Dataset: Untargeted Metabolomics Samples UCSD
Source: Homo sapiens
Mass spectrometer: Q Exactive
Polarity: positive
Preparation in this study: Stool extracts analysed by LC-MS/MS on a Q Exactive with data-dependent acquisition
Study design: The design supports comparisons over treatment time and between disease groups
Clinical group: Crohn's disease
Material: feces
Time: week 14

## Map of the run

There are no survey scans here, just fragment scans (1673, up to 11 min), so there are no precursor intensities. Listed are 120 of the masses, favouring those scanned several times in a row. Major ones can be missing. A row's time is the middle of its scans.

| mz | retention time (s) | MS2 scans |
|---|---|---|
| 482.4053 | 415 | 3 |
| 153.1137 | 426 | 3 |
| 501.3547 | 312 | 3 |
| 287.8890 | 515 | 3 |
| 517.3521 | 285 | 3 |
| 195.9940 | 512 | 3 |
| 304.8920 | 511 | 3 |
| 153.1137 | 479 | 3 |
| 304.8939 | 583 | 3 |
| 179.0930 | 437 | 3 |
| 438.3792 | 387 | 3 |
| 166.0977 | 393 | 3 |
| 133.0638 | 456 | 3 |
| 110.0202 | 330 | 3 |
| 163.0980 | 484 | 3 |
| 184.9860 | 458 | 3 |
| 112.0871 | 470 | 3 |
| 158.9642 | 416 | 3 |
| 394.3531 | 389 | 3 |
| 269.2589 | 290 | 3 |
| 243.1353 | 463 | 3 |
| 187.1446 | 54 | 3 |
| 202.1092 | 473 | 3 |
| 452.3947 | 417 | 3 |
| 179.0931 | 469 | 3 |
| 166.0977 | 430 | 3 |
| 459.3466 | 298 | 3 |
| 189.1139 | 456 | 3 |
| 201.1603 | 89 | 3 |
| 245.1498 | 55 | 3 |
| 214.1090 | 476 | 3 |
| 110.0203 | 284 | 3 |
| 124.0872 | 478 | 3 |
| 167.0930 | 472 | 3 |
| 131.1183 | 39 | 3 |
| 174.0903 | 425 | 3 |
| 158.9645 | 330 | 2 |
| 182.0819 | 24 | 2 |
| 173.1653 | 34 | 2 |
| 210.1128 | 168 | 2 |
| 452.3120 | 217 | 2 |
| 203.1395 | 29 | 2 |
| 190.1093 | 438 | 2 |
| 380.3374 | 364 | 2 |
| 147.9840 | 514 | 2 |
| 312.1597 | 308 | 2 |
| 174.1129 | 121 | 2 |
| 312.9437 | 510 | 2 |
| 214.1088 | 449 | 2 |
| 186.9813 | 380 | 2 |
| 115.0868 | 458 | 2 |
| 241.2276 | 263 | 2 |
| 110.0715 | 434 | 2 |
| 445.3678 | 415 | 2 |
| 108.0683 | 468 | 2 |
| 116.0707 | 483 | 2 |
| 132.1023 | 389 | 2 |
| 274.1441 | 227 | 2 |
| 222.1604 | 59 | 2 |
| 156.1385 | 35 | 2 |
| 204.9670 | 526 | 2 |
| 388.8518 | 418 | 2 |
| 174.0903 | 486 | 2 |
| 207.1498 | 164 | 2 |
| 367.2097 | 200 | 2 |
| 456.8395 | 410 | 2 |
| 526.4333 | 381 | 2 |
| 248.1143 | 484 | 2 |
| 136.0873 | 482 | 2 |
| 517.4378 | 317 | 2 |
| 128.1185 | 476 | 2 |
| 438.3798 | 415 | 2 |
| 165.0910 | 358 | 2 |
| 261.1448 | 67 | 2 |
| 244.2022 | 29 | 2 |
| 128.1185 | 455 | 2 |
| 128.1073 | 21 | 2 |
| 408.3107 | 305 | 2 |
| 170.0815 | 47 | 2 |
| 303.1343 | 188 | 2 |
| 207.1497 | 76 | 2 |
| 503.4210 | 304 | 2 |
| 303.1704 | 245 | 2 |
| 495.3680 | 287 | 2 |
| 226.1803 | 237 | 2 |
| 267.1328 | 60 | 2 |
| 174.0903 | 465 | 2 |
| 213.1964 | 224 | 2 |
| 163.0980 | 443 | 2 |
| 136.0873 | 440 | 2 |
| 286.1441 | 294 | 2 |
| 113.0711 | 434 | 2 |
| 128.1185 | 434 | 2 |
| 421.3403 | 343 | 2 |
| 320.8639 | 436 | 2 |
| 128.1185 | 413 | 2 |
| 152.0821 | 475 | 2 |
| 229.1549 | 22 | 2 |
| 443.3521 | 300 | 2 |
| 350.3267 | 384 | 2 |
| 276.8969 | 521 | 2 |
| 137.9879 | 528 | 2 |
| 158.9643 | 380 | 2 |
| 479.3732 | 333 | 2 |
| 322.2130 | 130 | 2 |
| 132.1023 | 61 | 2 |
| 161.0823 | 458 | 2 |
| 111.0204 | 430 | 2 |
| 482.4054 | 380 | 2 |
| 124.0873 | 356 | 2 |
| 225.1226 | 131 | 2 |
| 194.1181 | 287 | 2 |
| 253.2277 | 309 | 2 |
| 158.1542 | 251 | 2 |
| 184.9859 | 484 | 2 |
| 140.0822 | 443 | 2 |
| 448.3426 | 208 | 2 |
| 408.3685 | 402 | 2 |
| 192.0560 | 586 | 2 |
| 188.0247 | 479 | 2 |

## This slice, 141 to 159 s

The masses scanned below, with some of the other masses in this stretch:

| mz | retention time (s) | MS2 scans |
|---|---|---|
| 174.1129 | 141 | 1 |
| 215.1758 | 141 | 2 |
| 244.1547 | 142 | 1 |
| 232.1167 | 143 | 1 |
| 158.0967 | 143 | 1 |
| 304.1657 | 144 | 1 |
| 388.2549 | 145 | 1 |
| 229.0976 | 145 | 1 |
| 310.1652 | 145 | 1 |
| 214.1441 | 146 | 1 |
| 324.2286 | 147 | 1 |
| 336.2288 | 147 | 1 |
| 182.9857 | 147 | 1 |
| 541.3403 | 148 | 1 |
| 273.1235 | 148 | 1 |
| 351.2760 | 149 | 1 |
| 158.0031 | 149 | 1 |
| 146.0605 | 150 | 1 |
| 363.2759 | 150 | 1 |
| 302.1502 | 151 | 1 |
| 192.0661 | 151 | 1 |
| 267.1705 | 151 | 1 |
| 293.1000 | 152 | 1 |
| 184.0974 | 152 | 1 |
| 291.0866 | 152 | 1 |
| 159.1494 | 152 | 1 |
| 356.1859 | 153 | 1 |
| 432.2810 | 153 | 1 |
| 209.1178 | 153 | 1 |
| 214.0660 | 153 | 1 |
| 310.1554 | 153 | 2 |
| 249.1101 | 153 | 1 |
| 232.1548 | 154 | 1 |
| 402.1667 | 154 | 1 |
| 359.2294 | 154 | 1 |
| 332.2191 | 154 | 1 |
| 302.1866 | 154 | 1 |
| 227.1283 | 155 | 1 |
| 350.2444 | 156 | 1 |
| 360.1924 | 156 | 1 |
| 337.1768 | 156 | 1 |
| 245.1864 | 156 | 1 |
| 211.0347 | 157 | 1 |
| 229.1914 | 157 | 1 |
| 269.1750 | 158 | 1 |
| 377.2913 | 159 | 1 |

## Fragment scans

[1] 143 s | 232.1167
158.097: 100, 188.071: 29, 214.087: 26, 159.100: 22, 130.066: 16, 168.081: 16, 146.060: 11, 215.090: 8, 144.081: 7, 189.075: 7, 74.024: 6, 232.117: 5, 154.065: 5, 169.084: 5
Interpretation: [M+H]+ of C13H14N2O2; best candidate, uncertain: Tetrahydroharman-3-carboxylic acid, CC1NC(C(=O)O)Cc2c1[nH]c1ccccc21. Estimated probability 0.69. Likely class: Harmala alkaloids. What was isolated is the M+1 isotope of that ion.

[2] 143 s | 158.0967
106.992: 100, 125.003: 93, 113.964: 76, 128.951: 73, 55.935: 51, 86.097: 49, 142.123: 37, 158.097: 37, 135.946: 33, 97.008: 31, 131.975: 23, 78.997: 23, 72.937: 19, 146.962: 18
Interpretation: The ion is C11H12N+. Possibly formed in the source. Some main peaks are unassigned, so the spectrum may be mixed.

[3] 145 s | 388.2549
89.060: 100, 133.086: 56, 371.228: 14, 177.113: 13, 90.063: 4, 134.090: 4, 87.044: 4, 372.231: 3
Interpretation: [M+NH4]+ of C16H34O9, probably Octaethylene glycol, OCCOCCOCCOCCOCCOCCOCCOCCO. Estimated probability 0.90. Likely class: Organooxygen compounds.
Chance of each structure for C16H34O9 [M+NH4]+:
  Octaethylene glycol, OCCOCCOCCOCCOCCOCCOCCOCCO (90%)
  other (10%)
Fragment ions:
  371.228 C16H35O9+ (loss of NH3)
  177.113 C8H17O4+ from *CCOCCOCCOCCO
  133.086 C6H13O3+ from *CCOCCOCCO
  89.060 C4H9O2+ from *CCOCCO

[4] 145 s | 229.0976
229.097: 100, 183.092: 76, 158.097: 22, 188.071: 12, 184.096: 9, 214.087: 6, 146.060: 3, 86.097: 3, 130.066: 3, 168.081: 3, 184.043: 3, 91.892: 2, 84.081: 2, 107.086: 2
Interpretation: The ion is C13H13N2O2+. Estimated probability 1.00.
Fragment ions:
  229.097 C13H13N2O2+ precursor
  188.071 C11H10NO2+ (loss of C2H3N)
  183.092 C12H11N2+ (loss of CH2O2)
  158.097 C11H12N+ (loss of C2HNO2)
  146.060 C9H8NO+ (loss of C4H5NO)
  130.066 C9H8N+ (loss of C4H5NO2)

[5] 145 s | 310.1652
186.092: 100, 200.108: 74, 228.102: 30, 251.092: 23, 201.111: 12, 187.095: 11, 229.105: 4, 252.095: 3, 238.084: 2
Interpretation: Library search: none. Formula candidates: C16H24NO5+ 0.26. Neutral losses: C3H9N to 251.092.

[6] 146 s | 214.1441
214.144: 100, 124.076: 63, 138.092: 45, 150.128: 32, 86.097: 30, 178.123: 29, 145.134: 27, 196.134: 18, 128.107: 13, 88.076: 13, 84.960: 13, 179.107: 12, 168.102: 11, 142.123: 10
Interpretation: Likely formula C11H19NO3 ([M+H]+, ion C11H20NO3+). Estimated probability 0.82.
Fragment ions:
  214.144 C11H20NO3+ precursor
  196.134 C11H18NO2+ (loss of H2O)
  179.107 C11H15O2+ (loss of H2O + NH3)
  178.123 C11H16NO+ (loss of 2 H2O)
  168.102 C9H14NO2+ (loss of C2H6O)
  150.128 C10H16N+ (loss of CH2O2 + H2O)
  142.123 C8H16NO+ (loss of C3H4O2)
  138.092 C8H12NO+ (loss of C3H8O2)
  128.107 C7H14NO+ (loss of C4H6O2)
  124.076 C7H10NO+ (loss of C4H10O2)
  88.076 C4H10NO+
  86.097 C5H12N+

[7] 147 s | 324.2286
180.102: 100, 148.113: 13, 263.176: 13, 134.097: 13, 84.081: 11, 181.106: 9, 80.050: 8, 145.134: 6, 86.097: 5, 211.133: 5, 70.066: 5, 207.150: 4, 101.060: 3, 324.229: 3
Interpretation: The ion is C17H30N3O3+. Estimated probability 0.97.
Fragment ions:
  324.229 C17H30N3O3+ precursor
  263.176 C15H23N2O2+ (loss of C2H7NO)
  211.133 C12H19O3+
  207.150 C12H19N2O+
  180.102 C10H14NO2+
  148.113 C10H14N+
  145.134 C7H17N2O+
  134.097 C9H12N+
  86.097 C5H12N+
  84.081 C5H10N+
  80.050 C5H6N+
  70.066 C4H8N+

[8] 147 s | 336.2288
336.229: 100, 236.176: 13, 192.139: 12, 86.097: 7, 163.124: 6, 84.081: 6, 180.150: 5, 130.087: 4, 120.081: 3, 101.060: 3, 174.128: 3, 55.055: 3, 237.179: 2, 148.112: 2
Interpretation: Formula only (level 4): C18H29N3O3, [M+H]+.
Fragment ions:
  336.229 C18H30N3O3+ precursor
  236.176 C13H22N3O+
  192.139 C12H18NO+
  180.150 C10H18N3+
  174.128 C12H16N+
  163.124 C10H15N2+
  148.112 C10H14N+
  130.087 C6H12NO2+
  120.081 C8H10N+
  101.060 C5H9O2+
  86.097 C5H12N+
  84.081 C5H10N+
  55.055 C4H7+

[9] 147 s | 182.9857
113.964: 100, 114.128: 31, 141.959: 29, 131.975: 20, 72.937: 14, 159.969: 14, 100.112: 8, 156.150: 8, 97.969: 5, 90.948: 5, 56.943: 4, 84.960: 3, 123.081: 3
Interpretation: Likely inorganic or metal-containing ion. Estimated probability 0.80.

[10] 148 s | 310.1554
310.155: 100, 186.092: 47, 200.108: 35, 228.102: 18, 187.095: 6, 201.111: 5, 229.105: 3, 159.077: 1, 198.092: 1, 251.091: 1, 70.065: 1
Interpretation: Likely formula C18H19N3O2 ([M+H]+, ion C18H20N3O2+). Estimated probability 0.92.
Chance of each structure for C18H19N3O2 [M+H]+:
  Cc1nccn1CC1CCc2c(c3cccc(O)c3n2C)C1=O (27%)
  Cc1nccn1CC1CCc2c(c3ccc(O)cc3n2C)C1=O (13%)
  Cc1nccn1CC1CCc2c(c3cc(O)ccc3n2C)C1=O (10%)
  other (50%)
Fragment ions:
  310.155 C18H20N3O2+ precursor
  228.102 C14H14NO2+ (loss of C4H6N2)
  200.108 C13H14NO+
  186.092 C12H12NO+

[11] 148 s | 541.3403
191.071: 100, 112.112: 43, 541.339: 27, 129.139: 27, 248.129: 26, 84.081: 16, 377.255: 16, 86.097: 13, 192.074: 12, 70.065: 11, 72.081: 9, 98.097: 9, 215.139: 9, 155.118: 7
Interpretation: Likely formula C30H44N4O5 ([M+H]+, ion C30H45N4O5+). Estimated probability 0.86.
Fragment ions:
  541.339 C30H45N4O5+ precursor
  377.255 C20H33N4O3+
  248.129 C14H18NO3+
  215.139 C10H19N2O3+
  191.071 C11H11O3+
  155.118 C8H15N2O+
  129.139 C7H17N2+
  112.112 C7H14N+
  98.097 C6H12N+
  86.097 C5H12N+
  84.081 C5H10N+
  72.081 C4H10N+
  70.065 C4H8N+

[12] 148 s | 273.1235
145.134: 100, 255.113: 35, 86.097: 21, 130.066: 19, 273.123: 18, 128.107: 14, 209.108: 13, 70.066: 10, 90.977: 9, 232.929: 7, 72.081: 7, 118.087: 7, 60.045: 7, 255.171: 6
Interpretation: Ion formula probably C15H17N2O3+.

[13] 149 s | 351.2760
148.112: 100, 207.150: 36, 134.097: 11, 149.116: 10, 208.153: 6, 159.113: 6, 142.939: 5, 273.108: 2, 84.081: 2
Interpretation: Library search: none. Formula candidates: C19H35N4O2+ 0.59. If C19H35N4O2+: assigned product ions: 207.150 C12H19N2O+, 159.113 C7H15N2O2+, 148.112 C10H14N+, 134.097 C9H12N+.

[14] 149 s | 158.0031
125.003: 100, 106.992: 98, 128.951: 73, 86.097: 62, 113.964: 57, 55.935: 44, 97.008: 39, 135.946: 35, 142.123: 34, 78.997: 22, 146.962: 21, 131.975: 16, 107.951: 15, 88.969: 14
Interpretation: Probably not a sample metabolite as such: iron adduct ion, FeC5H10O2+. A better scan would help confirm this. Estimated probability 0.95.

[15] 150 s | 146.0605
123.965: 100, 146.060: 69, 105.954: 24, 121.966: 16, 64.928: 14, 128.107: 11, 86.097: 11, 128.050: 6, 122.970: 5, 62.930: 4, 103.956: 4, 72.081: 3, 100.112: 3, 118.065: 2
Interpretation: Ion formula probably C9H8NO+. Some main peaks are unassigned, so the spectrum may be mixed.

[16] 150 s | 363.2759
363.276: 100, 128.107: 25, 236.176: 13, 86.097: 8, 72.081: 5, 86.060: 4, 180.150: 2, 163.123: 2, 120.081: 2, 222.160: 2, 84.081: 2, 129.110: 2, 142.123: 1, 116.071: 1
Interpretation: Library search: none. Formula candidates: C20H35N4O2+ 0.35. Fragments with one fitting formula: 163.123 C10H15N2+, 142.123 C8H16NO+, 128.107 C7H14NO+, 120.081 C8H10N+, 116.071 C5H10NO2+, 86.097 C5H12N+, 86.060 C4H8NO+, 84.081 C5H10N+, 72.081 C4H10N+. Commonly read as 86.097 (leucine or isoleucine immonium), though other structures fit.

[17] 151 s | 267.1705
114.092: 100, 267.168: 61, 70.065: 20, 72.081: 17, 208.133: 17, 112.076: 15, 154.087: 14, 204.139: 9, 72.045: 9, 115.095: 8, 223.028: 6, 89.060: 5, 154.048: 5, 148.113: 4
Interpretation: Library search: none. Formula candidates: C14H23N2O3+ 0.49. Fragments with one fitting formula: 154.087 C8H12NO2+, 114.092 C6H12NO+, 112.076 C6H10NO+, 89.060 C4H9O2+, 72.081 C4H10N+, 72.045 C3H6NO+, 70.065 C4H8N+. Commonly read as 70.065 (proline immonium), though other structures fit.

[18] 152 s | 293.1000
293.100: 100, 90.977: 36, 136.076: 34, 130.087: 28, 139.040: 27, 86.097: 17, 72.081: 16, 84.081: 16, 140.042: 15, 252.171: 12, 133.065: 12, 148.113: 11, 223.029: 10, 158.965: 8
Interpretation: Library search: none. No formula scored well. Fragments with one fitting formula: 139.040 C7H7O3+, 136.076 C8H10NO+, 130.087 C6H12NO2+, 86.097 C5H12N+, 84.081 C5H10N+, 72.081 C4H10N+. Commonly read as 136.076 (tyrosine immonium), 86.097 (leucine or isoleucine immonium), 84.081 (lysine or pipecolate immonium), though other structures fit.

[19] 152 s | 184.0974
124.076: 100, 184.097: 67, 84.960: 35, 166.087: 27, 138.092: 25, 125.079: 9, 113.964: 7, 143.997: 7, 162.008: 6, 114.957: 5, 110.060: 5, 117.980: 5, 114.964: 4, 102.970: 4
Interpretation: Likely formula C9H13NO3 ([M+H]+, ion C9H14NO3+). A better scan would help confirm this. Estimated probability 0.79.
Fragment ions:
  184.097 C9H14NO3+ precursor
  166.087 C9H12NO2+ (loss of H2O)
  138.092 C8H12NO+ (loss of CH2O2)
  124.076 C7H10NO+ (loss of C2H4O2)
  110.060 C6H8NO+ (loss of C3H6O2)

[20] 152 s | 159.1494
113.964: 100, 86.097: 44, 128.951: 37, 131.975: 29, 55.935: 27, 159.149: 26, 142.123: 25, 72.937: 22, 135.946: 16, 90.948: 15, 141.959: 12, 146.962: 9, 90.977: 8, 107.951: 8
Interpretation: [M+H]+ of C8H18N2O, probably C3:0 Cadaverine, CCC(=O)NCCCCCN. Some main peaks are unassigned, so the spectrum may be mixed.

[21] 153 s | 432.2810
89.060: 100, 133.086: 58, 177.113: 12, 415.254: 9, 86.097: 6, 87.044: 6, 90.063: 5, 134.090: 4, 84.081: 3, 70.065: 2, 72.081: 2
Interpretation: [M+NH4]+ of C18H38O10, probably Nonaethylene glycol, OCCOCCOCCOCCOCCOCCOCCOCCOCCO. Estimated probability 0.86.
Chance of each structure for C18H38O10 [M+NH4]+:
  Nonaethylene glycol, OCCOCCOCCOCCOCCOCCOCCOCCOCCO (86%)
  other (14%)
Fragment ions:
  415.254 C18H39O10+ (loss of NH3)
  177.113 C8H17O4+ from *CCOCCOCCOCCO
  133.086 C6H13O3+ from *CCOCCOCCO
  89.060 C4H9O2+ from *CCOCCO
  87.044 C4H7O2+

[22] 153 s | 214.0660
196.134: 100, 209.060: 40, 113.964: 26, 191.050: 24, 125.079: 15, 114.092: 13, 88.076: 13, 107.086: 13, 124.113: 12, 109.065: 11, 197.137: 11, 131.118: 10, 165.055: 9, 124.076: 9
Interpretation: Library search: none. No formula scored well. Fragments with one fitting formula: 124.076 C7H10NO+, 114.092 C6H12NO+, 109.065 C7H9O+, 88.076 C4H10NO+.

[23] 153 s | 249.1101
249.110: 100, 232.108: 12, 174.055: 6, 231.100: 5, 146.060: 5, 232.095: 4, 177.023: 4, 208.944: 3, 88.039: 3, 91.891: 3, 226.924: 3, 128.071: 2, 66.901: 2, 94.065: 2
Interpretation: Ion formula probably C12H18NaO4+. A better scan would help confirm this.

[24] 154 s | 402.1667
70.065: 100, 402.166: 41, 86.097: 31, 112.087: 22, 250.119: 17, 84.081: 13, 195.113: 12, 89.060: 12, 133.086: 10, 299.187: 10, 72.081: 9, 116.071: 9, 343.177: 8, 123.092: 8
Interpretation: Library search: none. Formula candidates: C20H24N3O6+ 0.74. If right, neutral C20H23N3O6, [M+H]+. If C20H24N3O6+: assigned product ions: 250.119 C12H16N3O3+, 195.113 C10H15N2O2+, 133.086 C6H13O3+, 123.092 C7H11N2+, 116.071 C5H10NO2+, 112.087 C5H10N3+, 89.060 C4H9O2+, 86.097 C5H12N+, 84.081 C5H10N+, 72.081 C4H10N+, 70.065 C4H8N+.

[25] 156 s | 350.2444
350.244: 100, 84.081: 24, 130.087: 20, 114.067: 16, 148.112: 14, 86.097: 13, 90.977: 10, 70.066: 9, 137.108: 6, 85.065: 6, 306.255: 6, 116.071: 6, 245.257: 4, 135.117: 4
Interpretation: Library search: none. Formula candidates: C19H32N3O3+ 0.47. Neutral losses: CO2 to 306.255. Fragments with one fitting formula: 148.112 C10H14N+, 137.108 C8H13N2+, 135.117 C10H15+, 130.087 C6H12NO2+, 116.071 C5H10NO2+, 114.067 C4H8N3O+, 86.097 C5H12N+, 85.065 C5H9O+, 84.081 C5H10N+, 70.066 C4H8N+. Commonly read as 86.097 (leucine or isoleucine immonium), 84.081 (lysine or pipecolate immonium), 70.066 (proline immonium), though other structures fit.

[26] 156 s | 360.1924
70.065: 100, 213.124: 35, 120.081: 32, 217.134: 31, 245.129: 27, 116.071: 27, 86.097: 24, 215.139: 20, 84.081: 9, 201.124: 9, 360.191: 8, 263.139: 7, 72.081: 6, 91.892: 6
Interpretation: Likely Phe-Pro-Pro, NC(Cc1ccccc1)C(=O)N1CCCC1C(=O)N1CCCC1C(=O)O or a close isomer (C19H25N3O4, [M+H]+). Estimated probability 0.72.
Fragment ions:
  360.191 C19H26N3O4+ precursor
  263.139 C14H19N2O3+ (loss of C5H7NO)
  245.129 C14H17N2O2+
  217.134 C13H17N2O+
  215.139 C10H19N2O3+
  213.124 C10H17N2O3+
  201.124 C9H17N2O3+
  120.081 C8H10N+
  116.071 C5H10NO2+
  86.097 C5H12N+
  84.081 C5H10N+
  72.081 C4H10N+
  70.065 C4H8N+

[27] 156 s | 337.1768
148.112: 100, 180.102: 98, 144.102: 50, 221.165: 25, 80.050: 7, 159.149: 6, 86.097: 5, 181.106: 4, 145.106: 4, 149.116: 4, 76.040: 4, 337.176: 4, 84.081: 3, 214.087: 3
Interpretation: Likely formula C17H24N2O5 ([M+H]+, ion C17H25N2O5+). A better scan would help confirm this. Estimated probability 0.77.
Chance of each structure for C17H24N2O5 [M+H]+:
  C[N+](C)(C)CC(CC(=O)[O-])OC(=O)CCC(=O)Nc1ccccc1 (in silico) (16%)
  other (84%)
Fragment ions:
  337.176 C17H25N2O5+ precursor
  221.165 C13H21N2O+
  180.102 C10H14NO2+
  159.149 C8H19N2O+
  148.112 C10H14N+
  144.102 C7H14NO2+
  86.097 C5H12N+
  80.050 C5H6N+

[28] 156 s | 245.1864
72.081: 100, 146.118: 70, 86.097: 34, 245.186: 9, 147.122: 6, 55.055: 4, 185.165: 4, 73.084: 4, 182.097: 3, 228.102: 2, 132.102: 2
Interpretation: Likely formula C12H24N2O3 ([M+H]+, ion C12H25N2O3+). Estimated probability 0.99.
Fragment ions:
  245.186 C12H25N2O3+ precursor
  146.118 C7H16NO2+ (loss of C5H9NO)
  86.097 C5H12N+
  72.081 C4H10N+
  55.055 C4H7+

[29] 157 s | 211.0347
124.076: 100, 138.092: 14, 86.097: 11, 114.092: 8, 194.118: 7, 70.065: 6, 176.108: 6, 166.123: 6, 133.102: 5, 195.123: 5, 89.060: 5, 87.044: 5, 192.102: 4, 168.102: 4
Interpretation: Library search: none. No formula scored well.

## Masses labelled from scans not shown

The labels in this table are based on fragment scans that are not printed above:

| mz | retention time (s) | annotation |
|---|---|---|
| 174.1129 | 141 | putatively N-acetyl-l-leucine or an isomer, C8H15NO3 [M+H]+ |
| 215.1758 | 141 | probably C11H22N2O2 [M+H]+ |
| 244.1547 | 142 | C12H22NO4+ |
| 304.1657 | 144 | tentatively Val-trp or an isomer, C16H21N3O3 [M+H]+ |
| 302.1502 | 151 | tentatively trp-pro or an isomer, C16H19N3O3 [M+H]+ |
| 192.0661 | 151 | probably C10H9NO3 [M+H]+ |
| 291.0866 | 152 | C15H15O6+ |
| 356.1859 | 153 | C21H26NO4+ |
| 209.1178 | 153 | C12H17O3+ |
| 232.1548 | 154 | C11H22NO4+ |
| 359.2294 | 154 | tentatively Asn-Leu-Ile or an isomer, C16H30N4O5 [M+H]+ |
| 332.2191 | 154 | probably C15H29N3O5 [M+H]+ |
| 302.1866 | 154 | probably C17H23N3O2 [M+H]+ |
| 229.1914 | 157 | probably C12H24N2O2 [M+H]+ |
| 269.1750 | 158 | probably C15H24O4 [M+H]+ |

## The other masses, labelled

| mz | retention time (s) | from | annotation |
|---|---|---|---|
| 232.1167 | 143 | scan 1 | perhaps an isotope peak of C13H15N2O2+ |
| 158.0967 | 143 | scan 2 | probably C11H12N+ (the spectrum may be mixed) |
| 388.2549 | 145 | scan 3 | likely Octaethylene glycol, C16H34O9 [M+NH4]+, usually a lab contaminant |
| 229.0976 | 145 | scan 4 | C13H13N2O2+ |
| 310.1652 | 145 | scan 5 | unknown |
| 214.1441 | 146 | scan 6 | probably C11H19NO3 [M+H]+ |
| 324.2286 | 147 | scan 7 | C17H30N3O3+ |
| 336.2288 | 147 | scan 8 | probably C18H29N3O3 [M+H]+ |
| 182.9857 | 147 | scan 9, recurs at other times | probably an inorganic or metal-containing ion (perhaps background, or a peak's tail) |
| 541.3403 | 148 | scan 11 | probably C30H44N4O5 [M+H]+ |
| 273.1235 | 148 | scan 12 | tentatively C15H17N2O3+ |
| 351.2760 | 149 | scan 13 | unknown |
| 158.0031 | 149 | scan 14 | probably an iron adduct ion |
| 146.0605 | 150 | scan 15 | tentatively C9H8NO+ (the spectrum may be mixed) |
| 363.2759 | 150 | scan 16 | unknown |
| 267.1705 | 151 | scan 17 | unknown |
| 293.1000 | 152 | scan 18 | unknown |
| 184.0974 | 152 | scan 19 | probably C9H13NO3 [M+H]+ |
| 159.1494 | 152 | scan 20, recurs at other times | likely C3:0 Cadaverine, C8H18N2O [M+H]+ (the spectrum may be mixed) (perhaps background, or a peak's tail) |
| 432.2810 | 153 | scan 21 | likely Nonaethylene glycol, C18H38O10 [M+NH4]+, usually a lab contaminant |
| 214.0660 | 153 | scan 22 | unknown |
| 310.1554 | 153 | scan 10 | probably C18H19N3O2 [M+H]+ |
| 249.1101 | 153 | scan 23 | tentatively C12H18NaO4+ |
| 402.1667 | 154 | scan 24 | unknown |
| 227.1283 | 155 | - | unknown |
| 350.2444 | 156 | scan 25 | unknown |
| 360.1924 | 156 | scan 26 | likely Phe-Pro-Pro or an isomer, C19H25N3O4 [M+H]+ |
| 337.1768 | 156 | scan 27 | probably C17H24N2O5 [M+H]+ |
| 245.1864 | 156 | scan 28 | probably C12H24N2O3 [M+H]+ |
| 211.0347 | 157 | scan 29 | unknown |
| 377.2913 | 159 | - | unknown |